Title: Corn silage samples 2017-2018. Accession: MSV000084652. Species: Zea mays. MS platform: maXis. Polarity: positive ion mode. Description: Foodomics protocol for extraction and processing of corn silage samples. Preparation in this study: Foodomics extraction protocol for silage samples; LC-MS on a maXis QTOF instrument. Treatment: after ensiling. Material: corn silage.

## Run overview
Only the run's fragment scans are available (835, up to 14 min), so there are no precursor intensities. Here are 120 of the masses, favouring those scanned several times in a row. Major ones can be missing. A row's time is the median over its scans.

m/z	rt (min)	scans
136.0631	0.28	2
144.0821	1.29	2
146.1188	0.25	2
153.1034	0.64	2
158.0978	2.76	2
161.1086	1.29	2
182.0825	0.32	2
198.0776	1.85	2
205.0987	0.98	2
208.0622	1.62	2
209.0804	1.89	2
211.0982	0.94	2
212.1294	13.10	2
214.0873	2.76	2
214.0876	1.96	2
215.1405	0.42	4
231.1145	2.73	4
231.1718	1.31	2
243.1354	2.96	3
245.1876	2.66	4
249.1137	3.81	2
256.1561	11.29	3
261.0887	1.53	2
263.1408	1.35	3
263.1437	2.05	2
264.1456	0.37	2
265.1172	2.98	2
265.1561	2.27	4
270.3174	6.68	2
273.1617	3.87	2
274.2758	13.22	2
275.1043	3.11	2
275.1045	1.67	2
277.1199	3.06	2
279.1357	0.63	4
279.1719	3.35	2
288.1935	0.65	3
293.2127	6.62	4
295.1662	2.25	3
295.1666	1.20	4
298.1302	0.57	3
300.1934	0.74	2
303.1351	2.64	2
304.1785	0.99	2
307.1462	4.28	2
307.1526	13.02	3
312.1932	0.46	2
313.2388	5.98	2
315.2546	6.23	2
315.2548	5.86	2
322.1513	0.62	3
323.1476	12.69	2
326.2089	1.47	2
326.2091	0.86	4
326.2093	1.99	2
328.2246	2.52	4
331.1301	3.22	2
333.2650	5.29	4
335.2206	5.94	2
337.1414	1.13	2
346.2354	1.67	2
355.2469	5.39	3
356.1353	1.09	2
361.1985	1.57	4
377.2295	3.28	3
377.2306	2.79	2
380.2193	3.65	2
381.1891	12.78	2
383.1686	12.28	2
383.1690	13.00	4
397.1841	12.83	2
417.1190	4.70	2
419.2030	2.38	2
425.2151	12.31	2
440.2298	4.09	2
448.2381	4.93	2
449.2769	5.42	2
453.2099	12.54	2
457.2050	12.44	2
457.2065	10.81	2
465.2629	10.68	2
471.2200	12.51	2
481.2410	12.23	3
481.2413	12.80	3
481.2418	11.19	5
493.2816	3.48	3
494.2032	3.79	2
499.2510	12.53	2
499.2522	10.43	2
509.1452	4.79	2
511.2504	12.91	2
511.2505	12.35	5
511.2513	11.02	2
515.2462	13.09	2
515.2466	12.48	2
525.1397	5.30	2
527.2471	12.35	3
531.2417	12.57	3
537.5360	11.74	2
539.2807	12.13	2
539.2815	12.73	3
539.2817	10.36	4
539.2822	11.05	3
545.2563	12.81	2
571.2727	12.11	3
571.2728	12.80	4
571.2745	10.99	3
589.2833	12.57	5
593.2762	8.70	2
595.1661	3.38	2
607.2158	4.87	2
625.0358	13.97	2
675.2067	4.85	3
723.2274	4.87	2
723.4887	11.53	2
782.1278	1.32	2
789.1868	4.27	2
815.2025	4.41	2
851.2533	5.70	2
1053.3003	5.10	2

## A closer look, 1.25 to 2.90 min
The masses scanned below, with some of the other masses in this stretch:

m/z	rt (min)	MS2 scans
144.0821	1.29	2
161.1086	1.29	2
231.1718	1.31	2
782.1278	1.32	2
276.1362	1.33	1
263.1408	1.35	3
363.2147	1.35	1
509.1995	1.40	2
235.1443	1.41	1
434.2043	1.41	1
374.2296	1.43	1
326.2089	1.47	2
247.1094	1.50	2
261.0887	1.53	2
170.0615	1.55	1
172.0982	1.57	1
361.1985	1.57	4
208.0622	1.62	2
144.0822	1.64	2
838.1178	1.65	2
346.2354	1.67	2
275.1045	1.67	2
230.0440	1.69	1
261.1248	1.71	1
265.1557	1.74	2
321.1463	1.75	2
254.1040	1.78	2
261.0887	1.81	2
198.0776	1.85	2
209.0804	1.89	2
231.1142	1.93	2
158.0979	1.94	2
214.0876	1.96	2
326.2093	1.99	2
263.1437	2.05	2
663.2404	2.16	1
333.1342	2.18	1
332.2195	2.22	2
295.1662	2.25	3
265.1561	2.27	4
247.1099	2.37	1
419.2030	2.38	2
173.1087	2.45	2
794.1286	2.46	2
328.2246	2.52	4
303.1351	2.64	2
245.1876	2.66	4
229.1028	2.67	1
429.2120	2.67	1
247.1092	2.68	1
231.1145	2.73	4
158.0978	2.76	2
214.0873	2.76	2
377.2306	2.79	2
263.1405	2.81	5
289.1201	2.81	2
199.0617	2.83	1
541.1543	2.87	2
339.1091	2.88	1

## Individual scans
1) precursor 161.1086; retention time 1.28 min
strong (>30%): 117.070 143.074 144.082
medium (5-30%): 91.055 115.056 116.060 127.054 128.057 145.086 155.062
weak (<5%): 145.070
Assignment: Likely Tryptamine, NCCc1c[nH]c2ccccc12 (C10H12N2, [M+H]+).
Candidates for C10H12N2 [M+H]+, with the chance of each:
Tryptamine, NCCc1c[nH]c2ccccc12: 0.83
something else: 0.17
Peaks:
144.082 C10H10N+ (loss of NH3)
143.074 C10H9N+•
117.070 C9H9+ (loss of CH4N2)
115.056 C9H7+ (loss of CH6N2)
91.055 C7H7+ (loss of C3H6N2)

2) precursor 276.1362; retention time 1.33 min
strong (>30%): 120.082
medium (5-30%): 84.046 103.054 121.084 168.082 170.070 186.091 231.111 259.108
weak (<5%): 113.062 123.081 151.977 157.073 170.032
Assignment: Tentative composition C14H18N3O3+. The call may need more than this one scan.
Candidates for C14H17N3O3 [M+H]+, with the chance of each:
Alanyl-tryptophan, CC(N)C(=O)NC(Cc1c[nH]c2ccccc12)C(=O)O: 0.36
CNCC(=O)NC(Cc1c[nH]c2ccccc12)C(=O)O: 0.03
something else: 0.61
Peaks:
168.082 C12H10N+ (loss of C2H8N2O3)
123.081 C8H11O+ (loss of C6H7N3O2)
120.082 C8H10N+ (loss of C6H8N2O3)
103.054 C8H7+ (loss of C6H11N3O3)

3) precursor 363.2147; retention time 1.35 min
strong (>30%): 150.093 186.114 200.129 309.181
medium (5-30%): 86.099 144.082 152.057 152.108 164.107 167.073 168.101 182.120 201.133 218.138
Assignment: C16H31N2O7+; most likely C16H30N2O7 as [M+H]+. No structure assigned.
Peaks:
200.129 C10H18NO3+ (loss of C6H13NO4)
186.114 C9H16NO3+ (loss of C7H15NO4)
182.120 C10H16NO2+ (loss of C6H15NO5)
152.108 C9H14NO+
152.057 C4H10NO5+
150.093 C9H12NO+
144.082 C10H10N+

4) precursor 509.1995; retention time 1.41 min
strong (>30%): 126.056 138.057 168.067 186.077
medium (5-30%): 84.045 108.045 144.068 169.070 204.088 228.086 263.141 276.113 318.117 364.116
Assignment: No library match. No confident formula. Fragments with one fitting formula: 138.057 C7H8NO2+, 84.045 C4H6NO+.

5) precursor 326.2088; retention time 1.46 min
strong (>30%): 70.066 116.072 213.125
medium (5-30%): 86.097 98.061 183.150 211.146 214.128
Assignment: [M+H]+ of C16H27N3O4; a weak lead is Ile-Pro-Pro, CCC(C)C(N)C(=O)N1CCCC1C(=O)N1CCCC1C(=O)O or something close to it.
Candidates for C16H27N3O4 [M+H]+, with the chance of each:
Ile-Pro-Pro, CCC(C)C(N)C(=O)N1CCCC1C(=O)N1CCCC1C(=O)O: 0.18
Leu-Pro-Pro, CC(C)CC(N)C(=O)N1CCCC1C(=O)N1CCCC1C(=O)O: 0.18
something else: 0.64
Peaks:
213.125 C10H17N2O3+ (loss of C6H11NO)
211.146 C11H19N2O2+ (loss of C5H9NO2)
183.150 C10H19N2O+ (loss of C6H9NO3)
116.072 C5H10NO2+
98.061 C5H8NO+
86.097 C5H12N+
70.066 C4H8N+

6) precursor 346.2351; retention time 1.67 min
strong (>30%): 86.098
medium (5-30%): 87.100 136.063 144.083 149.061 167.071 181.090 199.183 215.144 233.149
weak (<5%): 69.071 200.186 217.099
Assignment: Tentative composition C16H32N3O5+. The call may need more than this one scan.
Peaks:
199.183 C11H23N2O+ (loss of C5H9NO4)
149.061 C9H9O2+
144.083 C10H10N+
86.098 C5H12N+

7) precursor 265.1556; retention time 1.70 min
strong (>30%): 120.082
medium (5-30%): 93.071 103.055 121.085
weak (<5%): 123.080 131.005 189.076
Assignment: [M+H]+ of C14H20N2O3; a weak lead is Phenylalanylvaline, CC(C)C(NC(=O)C(N)Cc1ccccc1)C(=O)O or something close to it. Class: Carboxylic acids and derivatives.
Peaks:
120.082 C8H10N+ (loss of C6H11NO3)
103.055 C8H7+ (loss of C6H14N2O3)
93.071 C7H9+ (loss of C7H12N2O3)

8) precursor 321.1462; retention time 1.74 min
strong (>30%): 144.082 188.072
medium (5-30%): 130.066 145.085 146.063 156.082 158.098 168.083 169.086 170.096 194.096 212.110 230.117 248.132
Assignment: C16H21N2O5+; most likely C16H20N2O5 as [M+H]+. No structure assigned.
Candidates for C16H20N2O5 [M+H]+, with the chance of each:
O=C(O)C1Cc2c([nH]c3ccccc23)C(CC(O)C(O)CO)N1 (in silico): 0.19
something else: 0.81
Peaks:
248.132 C14H18NO3+ (loss of C2H3NO2)
212.110 C14H14NO+ (loss of C2H7NO4)
194.096 C11H14O3+•
188.072 C11H10NO2+ (loss of C5H11NO3)
168.083 C12H10N+ (loss of C4H11NO5)
158.098 C11H12N+ (loss of C5H9NO5)
156.082 C11H10N+ (loss of C5H11NO5)
144.082 C10H10N+ (loss of C6H11NO5)
130.066 C9H8N+ (loss of C7H13NO5)

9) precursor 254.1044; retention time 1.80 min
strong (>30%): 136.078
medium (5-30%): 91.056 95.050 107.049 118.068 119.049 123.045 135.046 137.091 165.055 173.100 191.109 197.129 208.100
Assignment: [M+H]+ of C12H15NO5; best candidate, uncertain: N-Lactoyl-tyrosine (N-Lac-Tyr), CC(O)C(=O)NC(Cc1ccc(O)cc1)C(=O)O.
Candidates for C12H15NO5 [M+H]+, with the chance of each:
N-Lactoyl-tyrosine (N-Lac-Tyr), CC(O)C(=O)NC(Cc1ccc(O)cc1)C(=O)O: 0.64
something else: 0.36
Peaks:
208.100 C11H14NO3+ (loss of CH2O2)
136.078 C8H10NO+ (loss of C4H6O4)
135.046 C8H7O2+ (loss of C4H9NO3)
123.045 C7H7O2+ (loss of C5H9NO3)
107.049 C7H7O+ (loss of C5H9NO4)
95.050 C6H7O+ (loss of C6H9NO4)
91.056 C7H7+ (loss of C5H9NO5)

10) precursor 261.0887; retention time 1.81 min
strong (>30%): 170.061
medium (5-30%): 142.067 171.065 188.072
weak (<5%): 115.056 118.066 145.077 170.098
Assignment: [M+H]+ of C13H12N2O4; best candidate, uncertain: O=C(O)C1Cc2c([nH]c3ccccc23)C(C(=O)O)N1.
Candidates for C13H12N2O4 [M+H]+, with the chance of each:
O=C(O)C1Cc2c([nH]c3ccccc23)C(C(=O)O)N1: 0.59
something else: 0.41
Peaks:
188.072 C11H10NO2+ (loss of C2H3NO2)
170.061 C11H8NO+ (loss of C2H5NO3)
145.077 C9H9N2+ (loss of C4H4O4)
142.067 C10H8N+ (loss of C3H5NO4)
115.056 C9H7+ (loss of C4H6N2O4)

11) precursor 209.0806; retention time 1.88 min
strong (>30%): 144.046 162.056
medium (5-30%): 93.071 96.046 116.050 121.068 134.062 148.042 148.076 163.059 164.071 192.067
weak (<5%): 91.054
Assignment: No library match. No confident formula. Fragments with one fitting formula: 93.071 C7H9+.

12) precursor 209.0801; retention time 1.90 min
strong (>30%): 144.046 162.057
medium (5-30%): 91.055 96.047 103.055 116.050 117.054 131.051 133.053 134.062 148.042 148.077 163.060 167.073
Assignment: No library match. No confident formula. Fragments with one fitting formula: 116.050 C8H6N+, 103.055 C8H7+, 91.055 C7H7+.

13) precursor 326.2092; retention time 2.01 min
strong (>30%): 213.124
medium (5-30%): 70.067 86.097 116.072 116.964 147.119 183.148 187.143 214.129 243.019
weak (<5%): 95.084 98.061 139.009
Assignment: [M+H]+ of C16H27N3O4; a weak lead is Ile-Pro-Pro, CCC(C)C(N)C(=O)N1CCCC1C(=O)N1CCCC1C(=O)O or something close to it.
Candidates for C16H27N3O4 [M+H]+, with the chance of each:
Ile-Pro-Pro, CCC(C)C(N)C(=O)N1CCCC1C(=O)N1CCCC1C(=O)O: 0.18
Leu-Pro-Pro, CC(C)CC(N)C(=O)N1CCCC1C(=O)N1CCCC1C(=O)O: 0.18
something else: 0.64
Peaks:
213.124 C10H17N2O3+ (loss of C6H11NO)
147.119 C11H15+ (loss of C5H13N3O4)
116.072 C5H10NO2+
98.061 C5H8NO+
86.097 C5H12N+
70.067 C4H8N+

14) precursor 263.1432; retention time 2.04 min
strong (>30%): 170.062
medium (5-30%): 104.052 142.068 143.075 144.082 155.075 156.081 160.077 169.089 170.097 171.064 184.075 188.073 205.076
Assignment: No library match. No confident formula. Fragments with one fitting formula: 142.068 C10H8N+.

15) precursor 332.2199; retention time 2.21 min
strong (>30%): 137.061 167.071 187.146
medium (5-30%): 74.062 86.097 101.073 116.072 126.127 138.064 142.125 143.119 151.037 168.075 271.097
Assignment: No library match. Ranked ion formulas (unconfirmed): C15H30N3O5+ 0.22. Fragments with one fitting formula: 142.125 C8H16NO+, 116.072 C5H10NO2+, 101.073 C4H9N2O+, 86.097 C5H12N+, 74.062 C3H8NO+.

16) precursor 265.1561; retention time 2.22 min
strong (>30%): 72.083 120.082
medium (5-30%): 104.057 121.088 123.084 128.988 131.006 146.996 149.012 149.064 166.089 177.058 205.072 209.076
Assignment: Likely Feruloylputrescine, COc1cc(C=CC(=O)NCCCCN)ccc1O (C14H20N2O3, [M+H]+). This scan alone may not settle the call.
Candidates for C14H20N2O3 [M+H]+, with the chance of each:
Feruloylputrescine, COc1cc(C=CC(=O)NCCCCN)ccc1O: 0.87
something else: 0.13
Peaks:
166.089 C9H12NO2+ (loss of C5H9NO)
120.082 C8H10N+ (loss of C6H11NO3)

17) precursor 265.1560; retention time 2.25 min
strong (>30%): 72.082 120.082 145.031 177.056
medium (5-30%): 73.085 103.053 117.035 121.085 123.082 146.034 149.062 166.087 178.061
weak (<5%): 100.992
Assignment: Likely Feruloylputrescine, COc1cc(C=CC(=O)NCCCCN)ccc1O (C14H20N2O3, [M+H]+).
Candidates for C14H20N2O3 [M+H]+, with the chance of each:
Feruloylputrescine, COc1cc(C=CC(=O)NCCCCN)ccc1O: 0.86
something else: 0.14
Peaks:
177.056 C10H9O3+ feruloyl acylium
166.087 C9H12NO2+ (loss of C5H9NO)
149.062 C9H9O2+ (loss of C5H12N2O)
145.031 C9H5O2+
123.082 C8H11O+ (loss of C6H10N2O2)
120.082 C8H10N+ (loss of C6H11NO3)
117.035 C8H5O+ (loss of C6H16N2O2)
72.082 C4H10N+ (loss of C10H11NO3)

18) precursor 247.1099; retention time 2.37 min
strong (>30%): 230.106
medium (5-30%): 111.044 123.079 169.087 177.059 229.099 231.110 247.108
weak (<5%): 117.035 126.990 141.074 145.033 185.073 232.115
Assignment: C13H15N2O3+; most likely C13H14N2O3 as [M+H]+. No structure assigned.
Candidates for C13H14N2O3 [M+H]+, with the chance of each:
CC(=O)c1c(C)n([O-])c2cc(C)c(C)cc2[n+]1=O: 0.04
COc1ccc(-c2nc(C)c(C(C)=O)n2O)cc1: 0.04
Cc1c(C)[n+](=O)c(-c2ccc(O)cc2)c(C)n1[O-] (in silico): 0.03
something else: 0.89
Peaks:
247.108 C13H15N2O3+ precursor
230.106 C13H14N2O2+•
229.099 C13H13N2O2+ (loss of H2O)
169.087 C9H13O3+ (loss of C4H2N2)
117.035 C8H5O+ (loss of C5H10N2O2)
111.044 C6H7O2+ (loss of C7H8N2O)

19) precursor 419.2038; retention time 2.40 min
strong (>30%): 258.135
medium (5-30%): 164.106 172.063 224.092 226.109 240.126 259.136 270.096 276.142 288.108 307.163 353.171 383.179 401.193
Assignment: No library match. Ranked ion formulas (unconfirmed): C22H31N2O4S+ 0.14.

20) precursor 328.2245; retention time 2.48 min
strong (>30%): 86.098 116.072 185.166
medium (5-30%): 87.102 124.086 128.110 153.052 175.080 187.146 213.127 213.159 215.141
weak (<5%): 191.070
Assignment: C16H30N3O4+; most likely C16H29N3O4 as [M+H]+. No structure assigned.
Candidates for C16H29N3O4 [M+H]+, with the chance of each:
Ile-Val-Pro, CCC(C)C(N)C(=O)NC(C(=O)N1CCCC1C(=O)O)C(C)C: 0.10
Val-Ile-Pro, CCC(C)C(NC(=O)C(N)C(C)C)C(=O)N1CCCC1C(=O)O: 0.08
Leu-Val-Pro, CC(C)CC(N)C(=O)NC(C(=O)N1CCCC1C(=O)O)C(C)C: 0.06
Val-Leu-Pro, CC(C)CC(NC(=O)C(N)C(C)C)C(=O)N1CCCC1C(=O)O: 0.04
something else: 0.72
Peaks:
215.141 C10H19N2O3+ (loss of C6H11NO)
213.127 C10H17N2O3+ (loss of C6H13NO)
187.146 C9H19N2O2+ (loss of C7H11NO2)
185.166 C10H21N2O+ (loss of C6H9NO3)
116.072 C5H10NO2+
86.098 C5H12N+

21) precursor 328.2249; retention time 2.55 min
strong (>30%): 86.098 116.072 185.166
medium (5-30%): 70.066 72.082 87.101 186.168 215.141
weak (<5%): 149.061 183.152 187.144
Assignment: C16H30N3O4+; most likely C16H29N3O4 as [M+H]+. No structure assigned. Class: Carboxylic acids and derivatives.
Candidates for C16H29N3O4 [M+H]+, with the chance of each:
Ile-Val-Pro, CCC(C)C(N)C(=O)NC(C(=O)N1CCCC1C(=O)O)C(C)C: 0.10
Val-Ile-Pro, CCC(C)C(NC(=O)C(N)C(C)C)C(=O)N1CCCC1C(=O)O: 0.08
Leu-Val-Pro, CC(C)CC(N)C(=O)NC(C(=O)N1CCCC1C(=O)O)C(C)C: 0.06
Val-Leu-Pro, CC(C)CC(NC(=O)C(N)C(C)C)C(=O)N1CCCC1C(=O)O: 0.04
something else: 0.72
Peaks:
215.141 C10H19N2O3+ (loss of C6H11NO)
185.166 C10H21N2O+ (loss of C6H9NO3)
116.072 C5H10NO2+
86.098 C5H12N+
72.082 C4H10N+
70.066 C4H8N+

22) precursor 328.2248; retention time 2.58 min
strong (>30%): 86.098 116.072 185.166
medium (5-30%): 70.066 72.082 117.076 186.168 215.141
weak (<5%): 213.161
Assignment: C16H30N3O4+; most likely C16H29N3O4 as [M+H]+. No structure assigned.
Candidates for C16H29N3O4 [M+H]+, with the chance of each:
Ile-Val-Pro, CCC(C)C(N)C(=O)NC(C(=O)N1CCCC1C(=O)O)C(C)C: 0.10
Val-Ile-Pro, CCC(C)C(NC(=O)C(N)C(C)C)C(=O)N1CCCC1C(=O)O: 0.08
Leu-Val-Pro, CC(C)CC(N)C(=O)NC(C(=O)N1CCCC1C(=O)O)C(C)C: 0.06
Val-Leu-Pro, CC(C)CC(NC(=O)C(N)C(C)C)C(=O)N1CCCC1C(=O)O: 0.04
something else: 0.72
Peaks:
215.141 C10H19N2O3+ (loss of C6H11NO)
213.161 C11H21N2O2+ (loss of C5H9NO2)
185.166 C10H21N2O+ (loss of C6H9NO3)
116.072 C5H10NO2+
86.098 C5H12N+
72.082 C4H10N+
70.066 C4H8N+

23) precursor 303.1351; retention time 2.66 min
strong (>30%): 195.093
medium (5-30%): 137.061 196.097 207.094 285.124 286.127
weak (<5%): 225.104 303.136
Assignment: [M+H]+ of C16H18N2O4; best candidate, uncertain: Aspergillspin B, OCC(O)C(O)CC(O)c1nccc2c1[nH]c1ccccc12. Class: Harmala alkaloids.
Candidates for C16H18N2O4 [M+H]+, with the chance of each:
Aspergillspin B, OCC(O)C(O)CC(O)c1nccc2c1[nH]c1ccccc12: 0.63
something else: 0.37
Peaks:
303.136 C16H19N2O4+ precursor
285.124 C16H17N2O3+ (loss of H2O)
207.094 C14H11N2+
195.093 C13H11N2+ (loss of C3H8O4)
137.061 C8H9O2+ (loss of C8H10N2O2)

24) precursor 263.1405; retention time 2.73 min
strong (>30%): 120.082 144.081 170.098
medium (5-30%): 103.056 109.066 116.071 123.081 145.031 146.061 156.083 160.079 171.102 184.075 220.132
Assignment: Tentative composition C14H19N2O3+.
Peaks:
170.098 C12H12N+ (loss of C2H7NO3)
156.083 C11H10N+ (loss of C3H9NO3)
146.061 C9H8NO+ (loss of C5H11NO2)
145.031 C9H5O2+ (loss of C5H14N2O)
144.081 C10H10N+ (loss of C4H9NO3)
123.081 C8H11O+ (loss of C6H8N2O2)
120.082 C8H10N+ (loss of C6H9NO3)
116.071 C5H10NO2+ (loss of C9H9NO)
109.066 C7H9O+ (loss of C7H10N2O2)
103.056 C8H7+ (loss of C6H12N2O3)

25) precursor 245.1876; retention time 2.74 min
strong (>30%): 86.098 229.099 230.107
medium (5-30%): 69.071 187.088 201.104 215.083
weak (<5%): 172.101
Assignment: C12H25N2O3+; most likely C12H24N2O3 as [M+H]+. No structure assigned. Some main peaks are unassigned, so the spectrum may be mixed.

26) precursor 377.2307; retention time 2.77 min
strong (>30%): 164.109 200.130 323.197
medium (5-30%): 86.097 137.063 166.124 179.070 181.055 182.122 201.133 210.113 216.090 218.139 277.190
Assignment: C17H33N2O7+; most likely C17H32N2O7 as [M+H]+. No structure assigned.
Peaks:
216.090 C9H14NO5+ (loss of C8H19NO2)
200.130 C10H18NO3+ (loss of C7H15NO4)
181.055 C12H7NO+•
166.124 C10H16NO+
164.109 C10H14NO+
86.097 C5H12N+

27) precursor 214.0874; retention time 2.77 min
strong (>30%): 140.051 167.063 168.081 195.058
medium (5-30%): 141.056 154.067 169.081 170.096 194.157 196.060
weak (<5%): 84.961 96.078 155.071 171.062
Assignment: The ion is C13H12NO2+. Another ion of the same compound would help confirm this.

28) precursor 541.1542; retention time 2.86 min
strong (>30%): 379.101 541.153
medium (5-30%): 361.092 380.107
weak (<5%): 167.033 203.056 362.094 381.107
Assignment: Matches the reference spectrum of Sibiricose A5. Formula C22H30O14, ion [M+Na]+, structure COc1cc(C=CC(=O)OC2C(O)C(CO)OC2(CO)OC2OC(CO)C(O)C(O)C2O)ccc1O. Regioisomers cannot be ruled out by MS2.
Peaks:
541.153 C22H30NaO14+ precursor
379.101 C16H20NaO9+ (loss of C6H10O5)
361.092 C16H18NaO8+ (loss of C6H12O6)
167.033 C6H8NaO4+

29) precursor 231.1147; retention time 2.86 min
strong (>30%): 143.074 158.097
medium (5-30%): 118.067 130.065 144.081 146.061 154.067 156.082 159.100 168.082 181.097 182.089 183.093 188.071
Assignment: C13H14N2O2, [M+H]+: Tetrahydroharman-3-carboxylic acid or an isomer (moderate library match). CC1NC(C(=O)O)Cc2c1[nH]c1ccccc21.
Peaks:
188.071 C11H10NO2+ (loss of C2H5N)
168.082 C12H10N+ (loss of CH5NO2)
158.097 C11H12N+ (loss of C2H3NO2)
156.082 C11H10N+ (loss of C2H5NO2)
154.067 C11H8N+ (loss of C2H7NO2)
146.061 C9H8NO+ (loss of C4H7NO)
143.074 C10H9N+•
130.065 C9H8N+ (loss of C4H7NO2)
118.067 C8H8N+ (loss of C5H7NO2)

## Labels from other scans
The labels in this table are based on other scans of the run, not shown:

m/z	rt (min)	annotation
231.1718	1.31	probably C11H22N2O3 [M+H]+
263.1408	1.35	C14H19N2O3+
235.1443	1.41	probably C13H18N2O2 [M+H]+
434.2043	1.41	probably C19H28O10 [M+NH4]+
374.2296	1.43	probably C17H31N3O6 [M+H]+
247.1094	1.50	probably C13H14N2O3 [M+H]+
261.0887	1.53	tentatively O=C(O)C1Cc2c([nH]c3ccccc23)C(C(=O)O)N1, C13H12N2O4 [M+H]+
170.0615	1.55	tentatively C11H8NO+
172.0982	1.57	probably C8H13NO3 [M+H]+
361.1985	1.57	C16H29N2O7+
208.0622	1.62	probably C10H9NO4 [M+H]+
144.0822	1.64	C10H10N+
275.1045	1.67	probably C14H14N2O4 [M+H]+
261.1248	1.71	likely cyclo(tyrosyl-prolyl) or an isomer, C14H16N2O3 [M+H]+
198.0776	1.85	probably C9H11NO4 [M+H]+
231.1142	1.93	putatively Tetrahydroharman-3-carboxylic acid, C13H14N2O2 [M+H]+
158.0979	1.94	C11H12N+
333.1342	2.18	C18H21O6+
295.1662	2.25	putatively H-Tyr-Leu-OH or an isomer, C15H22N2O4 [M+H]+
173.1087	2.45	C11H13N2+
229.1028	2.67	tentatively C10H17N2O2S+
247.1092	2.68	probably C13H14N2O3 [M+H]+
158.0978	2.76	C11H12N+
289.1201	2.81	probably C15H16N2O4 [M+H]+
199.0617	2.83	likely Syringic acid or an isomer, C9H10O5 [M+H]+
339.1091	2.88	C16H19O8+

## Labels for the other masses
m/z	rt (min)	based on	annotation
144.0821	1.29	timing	probably [M+H-NH3]+ of the molecule that gives 161.1086 (likely Tryptamine)
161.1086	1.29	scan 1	likely Tryptamine, C10H12N2 [M+H]+
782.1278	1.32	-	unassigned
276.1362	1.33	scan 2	tentatively C14H18N3O3+
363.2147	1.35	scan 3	probably C16H30N2O7 [M+H]+
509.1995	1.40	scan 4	unassigned
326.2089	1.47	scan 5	tentatively Ile-Pro-Pro or an isomer, C16H27N3O4 [M+H]+
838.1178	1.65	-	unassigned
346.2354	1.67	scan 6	tentatively C16H32N3O5+
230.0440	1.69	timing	probably [M+Na]+ of the molecule that gives 208.0622 (C10H9NO4)
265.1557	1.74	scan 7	tentatively Phenylalanylvaline or an isomer, C14H20N2O3 [M+H]+
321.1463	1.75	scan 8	probably C16H20N2O5 [M+H]+
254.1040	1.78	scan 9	tentatively N-Lactoyl-tyrosine (N-Lac-Tyr), C12H15NO5 [M+H]+
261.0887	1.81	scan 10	tentatively O=C(O)C1Cc2c([nH]c3ccccc23)C(C(=O)O)N1, C13H12N2O4 [M+H]+
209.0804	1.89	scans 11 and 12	unassigned
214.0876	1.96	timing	probably [M+H-NH3]+ of the molecule that gives 231.1142 (putatively Tetrahydroharman-3-carboxylic acid)
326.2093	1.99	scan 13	tentatively Ile-Pro-Pro or an isomer, C16H27N3O4 [M+H]+
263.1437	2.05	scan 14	unassigned
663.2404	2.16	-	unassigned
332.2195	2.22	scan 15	unassigned
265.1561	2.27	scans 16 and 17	likely Feruloylputrescine, C14H20N2O3 [M+H]+
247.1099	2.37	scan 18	probably C13H14N2O3 [M+H]+
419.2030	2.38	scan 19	unassigned
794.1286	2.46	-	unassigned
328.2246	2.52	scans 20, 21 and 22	probably C16H29N3O4 [M+H]+
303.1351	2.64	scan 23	tentatively Aspergillspin B, C16H18N2O4 [M+H]+
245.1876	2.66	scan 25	probably C12H24N2O3 [M+H]+ (the spectrum may be mixed)
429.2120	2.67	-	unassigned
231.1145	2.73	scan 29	tentatively Tetrahydroharman-3-carboxylic acid or an isomer, C13H14N2O2 [M+H]+
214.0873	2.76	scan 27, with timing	probably [M+H-NH3]+ of the molecule that gives 231.1145 (tentatively Tetrahydroharman-3-carboxylic acid or an isomer)
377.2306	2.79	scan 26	probably C17H32N2O7 [M+H]+
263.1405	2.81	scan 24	tentatively C14H19N2O3+
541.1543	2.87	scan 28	putatively Sibiricose A5 or an isomer, C22H30O14 [M+Na]+

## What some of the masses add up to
- At 1.29 min, 2 masses probably come from one molecule, likely Tryptamine (C10H12N2): 161.1086 [M+H]+ and 144.0821 [M+H-NH3]+.
- At 1.62 min, 2 masses probably come from one molecule, C10H9NO4: 208.0622 [M+H]+ and 230.0440 [M+Na]+.
- At 1.93 min, 2 masses probably come from one molecule, putatively Tetrahydroharman-3-carboxylic acid (C13H14N2O2): 231.1142 [M+H]+ and 214.0876 [M+H-NH3]+.
- At 2.73 min, 2 masses probably come from one molecule, tentatively Tetrahydroharman-3-carboxylic acid or an isomer (C13H14N2O2): 231.1145 [M+H]+ and 214.0873 [M+H-NH3]+.